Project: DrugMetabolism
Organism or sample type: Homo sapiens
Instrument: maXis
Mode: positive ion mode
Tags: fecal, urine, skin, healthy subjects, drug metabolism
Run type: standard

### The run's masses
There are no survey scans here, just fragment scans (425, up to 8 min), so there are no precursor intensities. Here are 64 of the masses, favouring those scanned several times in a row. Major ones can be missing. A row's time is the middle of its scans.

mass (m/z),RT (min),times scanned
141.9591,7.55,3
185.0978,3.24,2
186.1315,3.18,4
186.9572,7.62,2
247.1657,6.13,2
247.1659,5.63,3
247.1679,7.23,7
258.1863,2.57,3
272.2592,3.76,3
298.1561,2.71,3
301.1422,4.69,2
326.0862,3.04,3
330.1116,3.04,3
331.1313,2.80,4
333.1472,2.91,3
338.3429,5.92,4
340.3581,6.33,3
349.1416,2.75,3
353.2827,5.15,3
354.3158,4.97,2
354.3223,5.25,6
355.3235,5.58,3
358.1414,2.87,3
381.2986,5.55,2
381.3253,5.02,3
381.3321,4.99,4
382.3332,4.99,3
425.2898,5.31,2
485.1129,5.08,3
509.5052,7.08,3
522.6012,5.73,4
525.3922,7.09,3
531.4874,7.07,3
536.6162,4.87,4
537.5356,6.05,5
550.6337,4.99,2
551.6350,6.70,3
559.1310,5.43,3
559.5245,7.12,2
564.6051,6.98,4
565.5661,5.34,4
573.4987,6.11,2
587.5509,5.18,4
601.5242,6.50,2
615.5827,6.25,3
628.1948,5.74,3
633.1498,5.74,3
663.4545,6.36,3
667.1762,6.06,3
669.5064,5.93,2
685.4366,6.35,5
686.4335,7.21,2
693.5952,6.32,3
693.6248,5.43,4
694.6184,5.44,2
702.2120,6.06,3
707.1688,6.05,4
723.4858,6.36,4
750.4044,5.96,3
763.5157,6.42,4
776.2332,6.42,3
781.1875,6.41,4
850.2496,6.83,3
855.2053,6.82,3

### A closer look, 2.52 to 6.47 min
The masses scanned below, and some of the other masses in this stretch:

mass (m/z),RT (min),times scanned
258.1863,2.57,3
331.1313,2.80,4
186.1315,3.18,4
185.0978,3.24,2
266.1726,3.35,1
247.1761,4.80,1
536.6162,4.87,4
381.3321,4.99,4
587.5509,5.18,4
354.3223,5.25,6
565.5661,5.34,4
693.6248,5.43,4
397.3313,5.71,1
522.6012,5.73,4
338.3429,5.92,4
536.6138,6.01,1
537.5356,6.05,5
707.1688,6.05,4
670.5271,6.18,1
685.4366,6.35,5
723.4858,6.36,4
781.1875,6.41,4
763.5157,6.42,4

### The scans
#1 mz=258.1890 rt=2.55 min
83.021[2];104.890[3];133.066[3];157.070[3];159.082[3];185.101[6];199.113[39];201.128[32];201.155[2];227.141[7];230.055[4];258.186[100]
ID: Formula candidates: C14H28NOS+, score 0.66. If right, neutral C14H27NOS, [M+H]+. If C14H28NOS+: peaks explained: 201.128 C11H21OS+, 199.113 C11H19OS+, 159.082 C8H15OS+. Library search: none.

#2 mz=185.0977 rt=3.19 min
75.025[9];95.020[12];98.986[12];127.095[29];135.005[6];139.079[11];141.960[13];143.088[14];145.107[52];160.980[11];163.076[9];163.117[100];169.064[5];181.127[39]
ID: Best ion formula, uncertain: C13H13O+. May be an in-source fragment. Much of the strong signal is not assigned to this ion.

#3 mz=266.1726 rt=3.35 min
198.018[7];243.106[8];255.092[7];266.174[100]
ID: Composition C13H25NNaO3+; not identified further. Another ion of the same compound would help confirm this.

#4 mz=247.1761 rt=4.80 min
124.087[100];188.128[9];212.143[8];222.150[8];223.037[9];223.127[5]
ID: Formula candidates: C10H23N4O3+, score 0.08. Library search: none.

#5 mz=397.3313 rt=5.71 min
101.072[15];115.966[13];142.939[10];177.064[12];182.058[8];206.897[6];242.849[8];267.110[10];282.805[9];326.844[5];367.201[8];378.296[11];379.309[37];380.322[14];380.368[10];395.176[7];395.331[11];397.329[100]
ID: Best ion formula, uncertain: C22H46NaO4+. Another ion of the same compound would help confirm this.

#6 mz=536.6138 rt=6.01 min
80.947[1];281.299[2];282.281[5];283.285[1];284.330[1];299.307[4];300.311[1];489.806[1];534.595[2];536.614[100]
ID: Best ion formula, uncertain: C37H78N+.

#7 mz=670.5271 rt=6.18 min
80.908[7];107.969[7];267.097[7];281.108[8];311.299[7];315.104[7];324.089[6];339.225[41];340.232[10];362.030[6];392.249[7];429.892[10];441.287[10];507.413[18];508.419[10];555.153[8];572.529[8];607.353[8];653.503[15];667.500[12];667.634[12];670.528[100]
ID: Precursor loses NH3 to 653.503. Formula candidates: C38H72NO8+, score 0.49. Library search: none.

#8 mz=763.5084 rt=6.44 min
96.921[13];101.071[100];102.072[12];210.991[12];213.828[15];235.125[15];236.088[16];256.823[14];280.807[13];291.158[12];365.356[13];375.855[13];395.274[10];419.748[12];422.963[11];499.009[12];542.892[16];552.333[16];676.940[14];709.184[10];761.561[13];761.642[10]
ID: Best ion formula, uncertain: C42H76KO9+. Another ion of the same compound would help confirm this. Much of the strong signal is not assigned to this ion.

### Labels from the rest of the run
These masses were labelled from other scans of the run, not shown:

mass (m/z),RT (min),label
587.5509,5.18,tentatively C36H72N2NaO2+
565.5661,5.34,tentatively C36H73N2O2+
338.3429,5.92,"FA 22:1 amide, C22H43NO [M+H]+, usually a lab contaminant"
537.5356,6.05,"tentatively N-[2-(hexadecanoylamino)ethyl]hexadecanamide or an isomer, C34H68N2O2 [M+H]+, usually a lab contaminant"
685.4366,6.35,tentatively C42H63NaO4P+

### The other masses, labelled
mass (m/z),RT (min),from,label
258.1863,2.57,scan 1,not assigned
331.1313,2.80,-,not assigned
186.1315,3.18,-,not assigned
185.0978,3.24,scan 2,tentatively C13H13O+ (the spectrum may be mixed)
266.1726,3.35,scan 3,probably C13H25NNaO3+
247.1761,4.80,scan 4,not assigned
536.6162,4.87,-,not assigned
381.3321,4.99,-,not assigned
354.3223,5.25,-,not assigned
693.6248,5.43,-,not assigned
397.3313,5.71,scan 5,tentatively C22H46NaO4+
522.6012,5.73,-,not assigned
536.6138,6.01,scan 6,tentatively C37H78N+
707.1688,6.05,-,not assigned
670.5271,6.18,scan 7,not assigned
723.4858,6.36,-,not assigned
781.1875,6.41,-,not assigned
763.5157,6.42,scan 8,tentatively C42H76KO9+ (the spectrum may be mixed)